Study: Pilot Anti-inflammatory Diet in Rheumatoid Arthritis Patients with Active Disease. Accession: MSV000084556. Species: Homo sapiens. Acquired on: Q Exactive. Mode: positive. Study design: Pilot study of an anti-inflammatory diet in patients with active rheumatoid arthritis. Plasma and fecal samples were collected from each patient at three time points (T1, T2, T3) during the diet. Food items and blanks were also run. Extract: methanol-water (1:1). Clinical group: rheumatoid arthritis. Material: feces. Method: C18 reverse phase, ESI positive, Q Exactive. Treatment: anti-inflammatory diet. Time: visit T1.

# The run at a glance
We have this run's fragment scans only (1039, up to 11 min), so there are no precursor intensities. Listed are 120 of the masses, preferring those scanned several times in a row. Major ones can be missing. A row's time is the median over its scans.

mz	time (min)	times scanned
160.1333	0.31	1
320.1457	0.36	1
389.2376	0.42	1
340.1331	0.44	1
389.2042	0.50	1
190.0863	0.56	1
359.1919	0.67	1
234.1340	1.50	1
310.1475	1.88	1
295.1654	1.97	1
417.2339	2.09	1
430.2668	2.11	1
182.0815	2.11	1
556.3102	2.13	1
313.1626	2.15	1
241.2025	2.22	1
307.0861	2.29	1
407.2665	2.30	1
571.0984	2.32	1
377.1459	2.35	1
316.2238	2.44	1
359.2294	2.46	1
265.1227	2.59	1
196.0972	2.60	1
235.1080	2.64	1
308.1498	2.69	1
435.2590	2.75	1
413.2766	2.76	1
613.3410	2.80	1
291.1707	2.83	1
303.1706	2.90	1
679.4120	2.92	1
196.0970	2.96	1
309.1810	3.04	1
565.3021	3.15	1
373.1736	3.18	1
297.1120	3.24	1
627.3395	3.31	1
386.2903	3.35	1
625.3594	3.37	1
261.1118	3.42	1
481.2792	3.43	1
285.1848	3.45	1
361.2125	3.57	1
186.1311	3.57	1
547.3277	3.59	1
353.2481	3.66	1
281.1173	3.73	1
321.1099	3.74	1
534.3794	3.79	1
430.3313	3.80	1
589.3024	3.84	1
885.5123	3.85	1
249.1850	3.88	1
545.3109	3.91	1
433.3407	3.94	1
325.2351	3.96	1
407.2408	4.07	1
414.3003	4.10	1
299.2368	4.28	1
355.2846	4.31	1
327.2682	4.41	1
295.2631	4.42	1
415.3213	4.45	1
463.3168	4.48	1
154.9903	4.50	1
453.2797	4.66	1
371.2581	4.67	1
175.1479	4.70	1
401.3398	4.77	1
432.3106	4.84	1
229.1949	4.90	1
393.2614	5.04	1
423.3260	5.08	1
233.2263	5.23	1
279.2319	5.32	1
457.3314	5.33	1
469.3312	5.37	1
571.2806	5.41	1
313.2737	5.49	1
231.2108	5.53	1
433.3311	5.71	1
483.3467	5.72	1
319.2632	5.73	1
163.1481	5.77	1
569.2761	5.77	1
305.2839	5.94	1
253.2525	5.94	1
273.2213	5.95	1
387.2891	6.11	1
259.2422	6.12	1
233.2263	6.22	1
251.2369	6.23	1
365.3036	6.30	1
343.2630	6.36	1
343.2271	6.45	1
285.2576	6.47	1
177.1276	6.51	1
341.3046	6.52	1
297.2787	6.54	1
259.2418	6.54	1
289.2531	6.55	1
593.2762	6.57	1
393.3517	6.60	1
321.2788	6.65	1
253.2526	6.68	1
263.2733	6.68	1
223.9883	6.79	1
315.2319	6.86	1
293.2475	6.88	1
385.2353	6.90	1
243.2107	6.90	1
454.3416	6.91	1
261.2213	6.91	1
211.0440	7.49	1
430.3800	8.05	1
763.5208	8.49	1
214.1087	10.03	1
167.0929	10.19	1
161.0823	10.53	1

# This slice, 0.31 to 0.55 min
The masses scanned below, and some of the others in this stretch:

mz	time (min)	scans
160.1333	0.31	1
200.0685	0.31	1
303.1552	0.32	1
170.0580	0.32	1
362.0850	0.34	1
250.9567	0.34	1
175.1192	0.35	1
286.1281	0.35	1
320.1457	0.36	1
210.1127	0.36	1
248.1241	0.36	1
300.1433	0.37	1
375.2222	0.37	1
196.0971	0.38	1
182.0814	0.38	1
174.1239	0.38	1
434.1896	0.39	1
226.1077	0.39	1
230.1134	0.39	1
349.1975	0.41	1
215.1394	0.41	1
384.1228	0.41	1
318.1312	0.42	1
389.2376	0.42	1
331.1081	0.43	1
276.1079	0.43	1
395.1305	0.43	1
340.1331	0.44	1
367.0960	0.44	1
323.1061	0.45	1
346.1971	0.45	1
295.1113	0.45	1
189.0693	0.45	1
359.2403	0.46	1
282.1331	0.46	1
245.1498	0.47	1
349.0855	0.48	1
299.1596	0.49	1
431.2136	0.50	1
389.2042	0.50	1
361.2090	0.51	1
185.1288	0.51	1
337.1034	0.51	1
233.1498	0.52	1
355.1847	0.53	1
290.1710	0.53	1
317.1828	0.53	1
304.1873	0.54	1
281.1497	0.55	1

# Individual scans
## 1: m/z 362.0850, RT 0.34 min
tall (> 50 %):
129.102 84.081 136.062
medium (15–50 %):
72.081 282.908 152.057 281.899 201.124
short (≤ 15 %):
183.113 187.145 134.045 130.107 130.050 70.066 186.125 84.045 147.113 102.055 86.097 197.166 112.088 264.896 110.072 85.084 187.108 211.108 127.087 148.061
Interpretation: Fragments with one fitting formula: 147.113 C6H15N2O2+, 136.062 C5H6N5+, 130.050 C5H8NO3+, 129.102 C6H13N2O+, 127.087 C6H11N2O+, 110.072 C5H8N3+, 102.055 C4H8NO2+, 86.097 C5H12N+, 84.081 C5H10N+, 84.045 C4H6NO+, 72.081 C4H10N+, 70.066 C4H8N+. Possible markers: 136.062 (protonated adenine), 84.081 (lysine or pipecolate immonium).

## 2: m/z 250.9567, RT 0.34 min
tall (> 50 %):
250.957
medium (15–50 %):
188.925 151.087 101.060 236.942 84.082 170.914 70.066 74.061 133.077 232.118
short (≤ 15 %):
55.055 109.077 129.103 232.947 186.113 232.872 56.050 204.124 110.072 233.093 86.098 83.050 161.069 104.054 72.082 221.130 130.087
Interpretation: Mass differences fit H2O to 232.947.

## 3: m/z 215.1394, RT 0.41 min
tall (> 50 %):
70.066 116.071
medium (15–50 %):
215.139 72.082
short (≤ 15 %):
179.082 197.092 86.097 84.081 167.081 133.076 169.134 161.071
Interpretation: Ion C10H19N2O3+, likely [M+H]+ of C10H18N2O3; structure open. Class: Carboxylic acids and derivatives.
Annotated peaks: m/z 215.139 precursor | m/z 169.134 C9H17N2O+ | m/z 167.081 C8H11N2O2+ | m/z 133.076 C8H9N2+ | m/z 116.071 C5H10NO2+ | m/z 86.097 C5H12N+ | m/z 84.081 C5H10N+ | m/z 72.082 C4H10N+ | m/z 70.066 C4H8N+

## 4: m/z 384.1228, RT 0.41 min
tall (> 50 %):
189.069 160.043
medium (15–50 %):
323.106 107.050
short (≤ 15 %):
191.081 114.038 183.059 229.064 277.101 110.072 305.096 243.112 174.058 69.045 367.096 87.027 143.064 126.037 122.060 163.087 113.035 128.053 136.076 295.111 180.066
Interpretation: Tentatively amoxicilloic acid, CC1(C)SC(C(NC(=O)C(N)c2ccc(O)cc2)C(=O)O)NC1C(=O)O or a related isomer (C16H21N3O6S, [M+H]+).
Annotated peaks: m/z 367.096 C16H19N2O6S+ | m/z 323.106 C15H19N2O4S+ | m/z 305.096 C15H17N2O3S+ | m/z 295.111 C14H19N2O3S+ | m/z 277.101 C14H17N2O2S+ | m/z 229.064 C9H13N2O3S+ | m/z 191.081 C10H11N2O2+ | m/z 189.069 C7H13N2O2S+ | m/z 183.059 C8H11N2OS+ | m/z 180.066 C9H10NO3+ | m/z 174.058 C7H12NO2S+ | m/z 163.087 C9H11N2O+ | m/z 160.043 C6H10NO2S+ | m/z 143.064 C6H11N2S+ | m/z 136.076 C8H10NO+ | m/z 128.053 C6H10NS+ | m/z 126.037 C6H8NS+ | m/z 122.060 C7H8NO+ | m/z 114.038 C5H8NS+ | m/z 113.035 C4H5N2O2+ | m/z 110.072 C5H8N3+ | m/z 107.050 C7H7O+ | m/z 87.027 C4H7S+ | m/z 69.045 C3H5N2+

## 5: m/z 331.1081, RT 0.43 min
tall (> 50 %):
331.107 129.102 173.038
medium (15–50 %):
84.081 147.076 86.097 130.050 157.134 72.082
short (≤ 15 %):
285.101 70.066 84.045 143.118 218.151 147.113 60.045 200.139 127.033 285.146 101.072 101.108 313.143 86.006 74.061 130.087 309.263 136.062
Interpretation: Fragments with one fitting formula: 157.134 C8H17N2O+, 147.113 C6H15N2O2+, 147.076 C5H11N2O3+, 143.118 C7H15N2O+, 130.050 C5H8NO3+, 129.102 C6H13N2O+, 101.108 C5H13N2+, 101.072 C4H9N2O+, 86.097 C5H12N+, 84.081 C5H10N+, 84.045 C4H6NO+, 72.082 C4H10N+, 70.066 C4H8N+, 60.045 C2H6NO+. Possible markers: 86.097 (leucine or isoleucine immonium), 84.081 (lysine or pipecolate immonium). Ranked ion formulas (unconfirmed): C12H19N4O5S+, score 0.14.

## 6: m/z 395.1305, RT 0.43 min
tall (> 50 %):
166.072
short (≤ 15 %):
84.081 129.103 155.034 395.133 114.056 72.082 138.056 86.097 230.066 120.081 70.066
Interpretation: Fragments with one fitting formula: 138.056 C7H8NO2+, 129.103 C6H13N2O+, 114.056 C5H8NO2+, 86.097 C5H12N+, 84.081 C5H10N+, 72.082 C4H10N+. Ranked ion formulas (unconfirmed): C15H27N2O6S2+, score 0.14.

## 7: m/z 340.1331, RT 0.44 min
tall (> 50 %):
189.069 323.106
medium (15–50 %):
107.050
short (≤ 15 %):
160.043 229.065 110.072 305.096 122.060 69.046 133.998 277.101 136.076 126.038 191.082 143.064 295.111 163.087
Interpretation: Ion formula C15H22N3O4S+; adduct and structure open. Class: Carboxylic acids and derivatives.
Annotated peaks: m/z 323.106 C15H19N2O4S+ | m/z 305.096 C15H17N2O3S+ | m/z 295.111 C14H19N2O3S+ | m/z 277.101 C14H17N2O2S+ | m/z 229.065 C9H13N2O3S+ | m/z 191.082 C10H11N2O2+ | m/z 189.069 C7H13N2O2S+ | m/z 163.087 C9H11N2O+ | m/z 160.043 C6H10NO2S+ | m/z 143.064 C6H11N2S+ | m/z 136.076 C8H10NO+ | m/z 126.038 C6H8NS+ | m/z 122.060 C7H8NO+ | m/z 110.072 C5H8N3+ | m/z 107.050 C7H7O+ | m/z 69.046 C3H5N2+

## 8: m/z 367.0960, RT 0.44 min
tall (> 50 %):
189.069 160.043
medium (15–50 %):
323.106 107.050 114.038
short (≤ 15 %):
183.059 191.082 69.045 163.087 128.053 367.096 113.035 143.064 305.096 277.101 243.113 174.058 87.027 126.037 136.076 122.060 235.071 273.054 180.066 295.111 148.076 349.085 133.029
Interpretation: Comes out with scan 4, and the two masses fit one molecule, C16H21N3O6S, as [M+H]+ there and [M+H-NH3]+ here. The ion is then C16H19N2O6S+.
Annotated peaks: m/z 367.096 precursor | m/z 349.085 C16H17N2O5S+ | m/z 323.106 C15H19N2O4S+ | m/z 305.096 C15H17N2O3S+ | m/z 295.111 C14H19N2O3S+ | m/z 277.101 C14H17N2O2S+ | m/z 273.054 C10H13N2O5S+ | m/z 243.113 C14H15N2O2+ | m/z 235.071 C11H11N2O4+ | m/z 191.082 C10H11N2O2+ | m/z 189.069 C7H13N2O2S+ | m/z 183.059 C8H11N2OS+ | m/z 180.066 C9H10NO3+ | m/z 174.058 C7H12NO2S+ | m/z 163.087 C9H11N2O+ | m/z 160.043 C6H10NO2S+ | m/z 148.076 C9H10NO+ | m/z 143.064 C6H11N2S+ | m/z 136.076 C8H10NO+ | m/z 133.029 C8H5O2+ | m/z 128.053 C6H10NS+ | m/z 126.037 C6H8NS+ | m/z 122.060 C7H8NO+ | m/z 114.038 C5H8NS+ | m/z 113.035 C4H5N2O2+ | m/z 107.050 C7H7O+ | m/z 87.027 C4H7S+ | m/z 69.045 C3H5N2+

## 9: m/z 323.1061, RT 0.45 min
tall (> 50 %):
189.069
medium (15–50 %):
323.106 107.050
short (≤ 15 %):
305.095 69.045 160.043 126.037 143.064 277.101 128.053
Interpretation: Ion formula C15H19N2O4S+; adduct and structure open.
Annotated peaks: m/z 323.106 precursor | m/z 305.095 C15H17N2O3S+ | m/z 277.101 C14H17N2O2S+ | m/z 189.069 C7H13N2O2S+ | m/z 160.043 C6H10NO2S+ | m/z 143.064 C6H11N2S+ | m/z 128.053 C6H10NS+ | m/z 126.037 C6H8NS+ | m/z 107.050 C7H7O+ | m/z 69.045 C3H5N2+

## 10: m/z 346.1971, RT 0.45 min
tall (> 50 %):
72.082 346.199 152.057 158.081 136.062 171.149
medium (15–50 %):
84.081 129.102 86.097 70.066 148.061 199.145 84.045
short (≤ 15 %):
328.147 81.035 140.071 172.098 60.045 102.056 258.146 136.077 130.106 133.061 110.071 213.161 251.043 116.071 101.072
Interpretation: Ion C15H28N3O6+, likely [M+H]+ of C15H27N3O6; structure open.
Annotated peaks: m/z 346.199 precursor | m/z 258.146 C11H20N3O4+ | m/z 213.161 C11H21N2O2+ | m/z 199.145 C10H19N2O2+ | m/z 172.098 C8H14NO3+ | m/z 171.149 C9H19N2O+ | m/z 158.081 C7H12NO3+ | m/z 148.061 C5H10NO4+ | m/z 140.071 C7H10NO2+ | m/z 136.077 C8H10NO+ | m/z 133.061 C4H9N2O3+ | m/z 129.102 C6H13N2O+ | m/z 116.071 C5H10NO2+ | m/z 110.071 C5H8N3+ | m/z 102.056 C4H8NO2+ | m/z 101.072 C4H9N2O+ | m/z 86.097 C5H12N+ | m/z 84.081 C5H10N+ | m/z 84.045 C4H6NO+ | m/z 81.035 C5H5O+ | m/z 72.082 C4H10N+ | m/z 70.066 C4H8N+ | m/z 60.045 C2H6NO+
Structure candidates for C15H27N3O6 [M+H]+, most likely first: Val-Val-Glu, CC(C)C(N)C(=O)NC(C(=O)NC(CCC(=O)O)C(=O)O)C(C)C 0.13 | Val-Glu-Val, CC(C)C(N)C(=O)NC(CCC(=O)O)C(=O)NC(C(=O)O)C(C)C 0.03 | other 0.84

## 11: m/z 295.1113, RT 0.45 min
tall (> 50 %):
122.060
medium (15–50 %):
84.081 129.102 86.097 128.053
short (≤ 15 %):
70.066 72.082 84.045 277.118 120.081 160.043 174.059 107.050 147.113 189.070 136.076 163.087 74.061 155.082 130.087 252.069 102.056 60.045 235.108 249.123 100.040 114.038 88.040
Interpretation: Ranked ion formulas (unconfirmed): C14H19N2O3S+, score 0.64. Top candidate: [M+H]+ of C14H18N2O3S. If C14H19N2O3S+: assigned ions: 252.069 C12H14NO3S+, 235.108 C12H15N2O3+, 189.070 C7H13N2O2S+, 174.059 C7H12NO2S+, 163.087 C9H11N2O+, 160.043 C6H10NO2S+, 155.082 C7H11N2O2+, 147.113 C6H15N2O2+, 136.076 C8H10NO+, 130.087 C6H12NO2+, 129.102 C6H13N2O+, 128.053 C6H10NS+, 122.060 C7H8NO+, 120.081 C8H10N+, 114.038 C5H8NS+, 107.050 C7H7O+, 102.056 C4H8NO2+, 100.040 C4H6NO2+, 88.040 C3H6NO2+, 86.097 C5H12N+, 84.081 C5H10N+, 84.045 C4H6NO+, 74.061 C3H8NO+, 72.082 C4H10N+, 70.066 C4H8N+, 60.045 C2H6NO+.

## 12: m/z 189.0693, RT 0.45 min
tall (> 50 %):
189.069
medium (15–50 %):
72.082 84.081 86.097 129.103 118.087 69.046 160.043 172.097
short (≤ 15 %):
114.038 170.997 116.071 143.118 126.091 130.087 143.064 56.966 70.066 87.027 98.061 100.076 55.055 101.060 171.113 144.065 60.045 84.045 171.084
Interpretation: Ion formula probably C7H13N2O2S+. This spectrum alone may not be enough to confirm it.
Annotated peaks: m/z 189.069 precursor | m/z 160.043 C6H10NO2S+ | m/z 143.064 C6H11N2S+ | m/z 130.087 C6H12NO2+ | m/z 129.103 C6H13N2O+ | m/z 126.091 C7H12NO+ | m/z 118.087 C5H12NO2+ | m/z 116.071 C5H10NO2+ | m/z 114.038 C5H8NS+ | m/z 101.060 C5H9O2+ | m/z 100.076 C5H10NO+ | m/z 98.061 C5H8NO+ | m/z 87.027 C4H7S+ | m/z 86.097 C5H12N+ | m/z 84.081 C5H10N+ | m/z 84.045 C4H6NO+ | m/z 72.082 C4H10N+ | m/z 70.066 C4H8N+ | m/z 69.046 C3H5N2+ | m/z 60.045 C2H6NO+ | m/z 55.055 C4H7+

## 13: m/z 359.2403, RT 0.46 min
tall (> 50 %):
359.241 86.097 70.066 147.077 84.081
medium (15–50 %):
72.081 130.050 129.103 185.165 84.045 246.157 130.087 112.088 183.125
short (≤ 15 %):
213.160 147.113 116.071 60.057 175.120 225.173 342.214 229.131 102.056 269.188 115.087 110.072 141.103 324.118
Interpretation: Ion C15H31N6O4+, likely [M+H]+ of C15H30N6O4; structure open. Class: Polypeptides.
Annotated peaks: m/z 359.241 precursor | m/z 342.214 C15H28N5O4+ | m/z 246.157 C9H20N5O3+ | m/z 213.160 C11H21N2O2+ | m/z 185.165 C10H21N2O+ | m/z 183.125 C8H15N4O+ | m/z 175.120 C6H15N4O2+ | m/z 147.113 C6H15N2O2+ | m/z 147.077 C5H11N2O3+ | m/z 141.103 C7H13N2O+ | m/z 130.087 C6H12NO2+ | m/z 130.050 C5H8NO3+ | m/z 129.103 C6H13N2O+ | m/z 116.071 C5H10NO2+ | m/z 115.087 C5H11N2O+ | m/z 112.088 C5H10N3+ | m/z 110.072 C5H8N3+ | m/z 102.056 C4H8NO2+ | m/z 86.097 C5H12N+ | m/z 84.081 C5H10N+ | m/z 84.045 C4H6NO+ | m/z 72.081 C4H10N+ | m/z 70.066 C4H8N+

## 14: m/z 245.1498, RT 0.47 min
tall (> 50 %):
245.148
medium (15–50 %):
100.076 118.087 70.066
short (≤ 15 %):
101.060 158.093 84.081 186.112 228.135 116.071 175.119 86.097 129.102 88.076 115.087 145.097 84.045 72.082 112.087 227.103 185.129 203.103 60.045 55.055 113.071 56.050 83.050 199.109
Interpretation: Fragments with one fitting formula: 145.097 C6H13N2O2+, 118.087 C5H12NO2+, 116.071 C5H10NO2+, 115.087 C5H11N2O+, 113.071 C5H9N2O+, 112.087 C5H10N3+, 101.060 C5H9O2+, 100.076 C5H10NO+, 88.076 C4H10NO+, 86.097 C5H12N+, 84.081 C5H10N+, 84.045 C4H6NO+, 83.050 C5H7O+, 72.082 C4H10N+, 70.066 C4H8N+, 56.050 C3H6N+, 55.055 C4H7+. Possible markers: 86.097 (leucine or isoleucine immonium), 84.081 (lysine or pipecolate immonium), 70.066 (proline immonium). Ranked ion formulas (unconfirmed): C11H21N2O4+, score 0.35.

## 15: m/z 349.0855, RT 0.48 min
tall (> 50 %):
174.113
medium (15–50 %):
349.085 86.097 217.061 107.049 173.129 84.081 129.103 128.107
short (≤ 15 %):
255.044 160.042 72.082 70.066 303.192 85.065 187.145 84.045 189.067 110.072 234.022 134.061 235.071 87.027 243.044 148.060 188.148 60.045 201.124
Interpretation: Ion formula probably C16H17N2O5S+. A better scan would help confirm this.

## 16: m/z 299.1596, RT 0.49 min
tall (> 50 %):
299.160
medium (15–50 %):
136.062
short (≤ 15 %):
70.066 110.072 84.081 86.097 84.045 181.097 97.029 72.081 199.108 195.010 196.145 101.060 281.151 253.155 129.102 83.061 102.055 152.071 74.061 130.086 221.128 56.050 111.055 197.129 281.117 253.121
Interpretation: Mass differences fit CH2O2 to 253.155. Fragments with one fitting formula: 152.071 C8H10NO2+, 136.062 C5H6N5+, 129.102 C6H13N2O+, 111.055 C5H7N2O+, 110.072 C5H8N3+, 102.055 C4H8NO2+, 101.060 C5H9O2+, 97.029 C5H5O2+, 86.097 C5H12N+, 84.081 C5H10N+, 84.045 C4H6NO+, 83.061 C4H7N2+, 74.061 C3H8NO+, 72.081 C4H10N+, 70.066 C4H8N+, 56.050 C3H6N+. Possible markers: 136.062 (protonated adenine), 110.072 (histidine immonium), 86.097 (leucine or isoleucine immonium).

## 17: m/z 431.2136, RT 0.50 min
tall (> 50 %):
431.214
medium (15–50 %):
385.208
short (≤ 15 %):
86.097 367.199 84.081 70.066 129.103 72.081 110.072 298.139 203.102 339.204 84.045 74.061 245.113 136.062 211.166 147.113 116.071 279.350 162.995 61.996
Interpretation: Ion formula probably C18H31N4O8+. Another ion of the same compound would help confirm this.
Annotated peaks: m/z 431.214 precursor | m/z 385.208 C17H29N4O6+ | m/z 367.199 C17H27N4O5+ | m/z 245.113 C10H17N2O5+ | m/z 147.113 C6H15N2O2+ | m/z 129.103 C6H13N2O+ | m/z 116.071 C5H10NO2+ | m/z 110.072 C5H8N3+ | m/z 86.097 C5H12N+ | m/z 84.081 C5H10N+ | m/z 84.045 C4H6NO+ | m/z 74.061 C3H8NO+ | m/z 72.081 C4H10N+ | m/z 70.066 C4H8N+

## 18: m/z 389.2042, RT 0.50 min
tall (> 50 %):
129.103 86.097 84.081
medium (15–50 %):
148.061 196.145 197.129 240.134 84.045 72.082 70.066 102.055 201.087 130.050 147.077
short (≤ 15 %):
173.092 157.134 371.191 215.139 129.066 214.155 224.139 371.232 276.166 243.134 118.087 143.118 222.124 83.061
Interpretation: Tentatively Gln-Leu-Glu, CC(C)CC(NC(=O)C(N)CCC(N)=O)C(=O)NC(CCC(=O)O)C(=O)O or a related isomer (C16H28N4O7, [M+H]+). Class: Polypeptides.
Annotated peaks: m/z 243.134 C11H19N2O4+ | m/z 240.134 C11H18N3O3+ | m/z 224.139 C11H18N3O2+ | m/z 222.124 C11H16N3O2+ | m/z 215.139 C10H19N2O3+ | m/z 214.155 C10H20N3O2+ | m/z 201.087 C8H13N2O4+ | m/z 197.129 C10H17N2O2+ | m/z 196.145 C10H18N3O+ | m/z 173.092 C7H13N2O3+ | m/z 157.134 C8H17N2O+ | m/z 148.061 C5H10NO4+ | m/z 147.077 C5H11N2O3+ | m/z 143.118 C7H15N2O+ | m/z 130.050 C5H8NO3+ | m/z 129.103 C6H13N2O+ | m/z 129.066 C5H9N2O2+ | m/z 118.087 C5H12NO2+ | m/z 102.055 C4H8NO2+ | m/z 86.097 C5H12N+ | m/z 84.081 C5H10N+ | m/z 84.045 C4H6NO+ | m/z 83.061 C4H7N2+ | m/z 72.082 C4H10N+ | m/z 70.066 C4H8N+

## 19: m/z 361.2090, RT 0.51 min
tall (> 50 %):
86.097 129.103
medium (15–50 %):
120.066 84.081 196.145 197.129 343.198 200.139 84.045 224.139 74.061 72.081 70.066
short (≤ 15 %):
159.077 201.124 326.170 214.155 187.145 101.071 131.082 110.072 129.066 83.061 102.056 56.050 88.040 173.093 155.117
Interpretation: Tentatively Gln-Leu-Thr, CC(C)CC(NC(=O)C(N)CCC(N)=O)C(=O)NC(C(=O)O)C(C)O or a related isomer (C15H28N4O6, [M+H]+).
Annotated peaks: m/z 343.198 C15H27N4O5+ | m/z 224.139 C11H18N3O2+ | m/z 214.155 C10H20N3O2+ | m/z 201.124 C9H17N2O3+ | m/z 200.139 C9H18N3O2+ | m/z 197.129 C10H17N2O2+ | m/z 196.145 C10H18N3O+ | m/z 187.145 C9H19N2O2+ | m/z 173.093 C7H13N2O3+ | m/z 159.077 C6H11N2O3+ | m/z 155.117 C8H15N2O+ | m/z 131.082 C5H11N2O2+ | m/z 129.103 C6H13N2O+ | m/z 129.066 C5H9N2O2+ | m/z 120.066 C4H10NO3+ | m/z 110.072 C5H8N3+ | m/z 102.056 C4H8NO2+ | m/z 101.071 C4H9N2O+ | m/z 88.040 C3H6NO2+ | m/z 86.097 C5H12N+ | m/z 84.081 C5H10N+ | m/z 84.045 C4H6NO+ | m/z 83.061 C4H7N2+ | m/z 74.061 C3H8NO+ | m/z 72.081 C4H10N+ | m/z 70.066 C4H8N+ | m/z 56.050 C3H6N+

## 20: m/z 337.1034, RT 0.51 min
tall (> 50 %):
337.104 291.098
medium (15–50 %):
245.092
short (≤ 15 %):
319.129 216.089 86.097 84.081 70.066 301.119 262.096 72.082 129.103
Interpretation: Ion formula probably C15H17N2O7+.
Annotated peaks: m/z 337.104 precursor | m/z 291.098 C14H15N2O5+ | m/z 245.092 C13H13N2O3+ | m/z 86.097 C5H12N+ | m/z 84.081 C5H10N+ | m/z 72.082 C4H10N+ | m/z 70.066 C4H8N+

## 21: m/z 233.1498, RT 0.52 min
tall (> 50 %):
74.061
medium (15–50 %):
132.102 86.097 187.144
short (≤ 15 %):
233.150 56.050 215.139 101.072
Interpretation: Ion C10H21N2O4+, likely [M+H]+ of C10H20N2O4; structure open. Class: Carboxylic acids and derivatives.
Annotated peaks: m/z 233.150 precursor | m/z 215.139 C10H19N2O3+ | m/z 187.144 C9H19N2O2+ | m/z 132.102 C6H14NO2+ | m/z 101.072 C4H9N2O+ | m/z 86.097 C5H12N+ | m/z 74.061 C3H8NO+ | m/z 56.050 C3H6N+

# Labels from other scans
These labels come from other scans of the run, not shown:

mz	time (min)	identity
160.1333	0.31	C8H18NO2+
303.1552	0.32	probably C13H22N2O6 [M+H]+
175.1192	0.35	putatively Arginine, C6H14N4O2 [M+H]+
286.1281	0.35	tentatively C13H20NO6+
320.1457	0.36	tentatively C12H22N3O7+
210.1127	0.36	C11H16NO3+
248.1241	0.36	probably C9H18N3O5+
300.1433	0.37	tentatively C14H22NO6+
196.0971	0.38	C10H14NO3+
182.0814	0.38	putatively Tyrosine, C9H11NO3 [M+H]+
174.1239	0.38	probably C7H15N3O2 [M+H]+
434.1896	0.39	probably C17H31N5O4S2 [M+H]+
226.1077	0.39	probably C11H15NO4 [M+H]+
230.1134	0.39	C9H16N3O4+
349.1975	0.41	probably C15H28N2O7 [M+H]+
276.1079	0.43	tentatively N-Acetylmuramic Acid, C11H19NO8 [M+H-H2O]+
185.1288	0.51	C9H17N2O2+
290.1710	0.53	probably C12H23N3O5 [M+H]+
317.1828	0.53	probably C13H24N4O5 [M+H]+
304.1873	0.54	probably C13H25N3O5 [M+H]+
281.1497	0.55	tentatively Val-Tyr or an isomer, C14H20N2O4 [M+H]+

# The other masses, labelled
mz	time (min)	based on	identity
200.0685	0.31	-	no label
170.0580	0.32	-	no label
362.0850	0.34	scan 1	no label
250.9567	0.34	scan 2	no label
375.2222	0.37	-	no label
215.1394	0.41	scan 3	probably C10H18N2O3 [M+H]+
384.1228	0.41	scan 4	tentatively amoxicilloic acid or an isomer, C16H21N3O6S [M+H]+
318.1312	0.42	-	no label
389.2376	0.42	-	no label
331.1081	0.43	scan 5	no label
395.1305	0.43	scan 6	no label
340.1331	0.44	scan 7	C15H22N3O4S+
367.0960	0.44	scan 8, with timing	probably [M+H-NH3]+ of the molecule that gives 384.1228 (tentatively amoxicilloic acid or an isomer)
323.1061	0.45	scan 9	C15H19N2O4S+
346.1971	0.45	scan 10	probably C15H27N3O6 [M+H]+
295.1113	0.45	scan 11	no label
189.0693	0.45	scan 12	tentatively C7H13N2O2S+
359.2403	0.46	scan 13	probably C15H30N6O4 [M+H]+
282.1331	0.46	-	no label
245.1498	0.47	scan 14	no label
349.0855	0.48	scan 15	tentatively C16H17N2O5S+
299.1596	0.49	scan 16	no label
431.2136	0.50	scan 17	tentatively C18H31N4O8+
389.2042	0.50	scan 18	tentatively Gln-Leu-Glu or an isomer, C16H28N4O7 [M+H]+
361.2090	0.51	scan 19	tentatively Gln-Leu-Thr or an isomer, C15H28N4O6 [M+H]+
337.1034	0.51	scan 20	tentatively C15H17N2O7+
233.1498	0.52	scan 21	probably C10H20N2O4 [M+H]+
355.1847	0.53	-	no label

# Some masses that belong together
- At 0.41 min, 2 masses probably come from one molecule, tentatively amoxicilloic acid or an isomer (C16H21N3O6S): 384.1228 [M+H]+ and 367.0960 [M+H-NH3]+.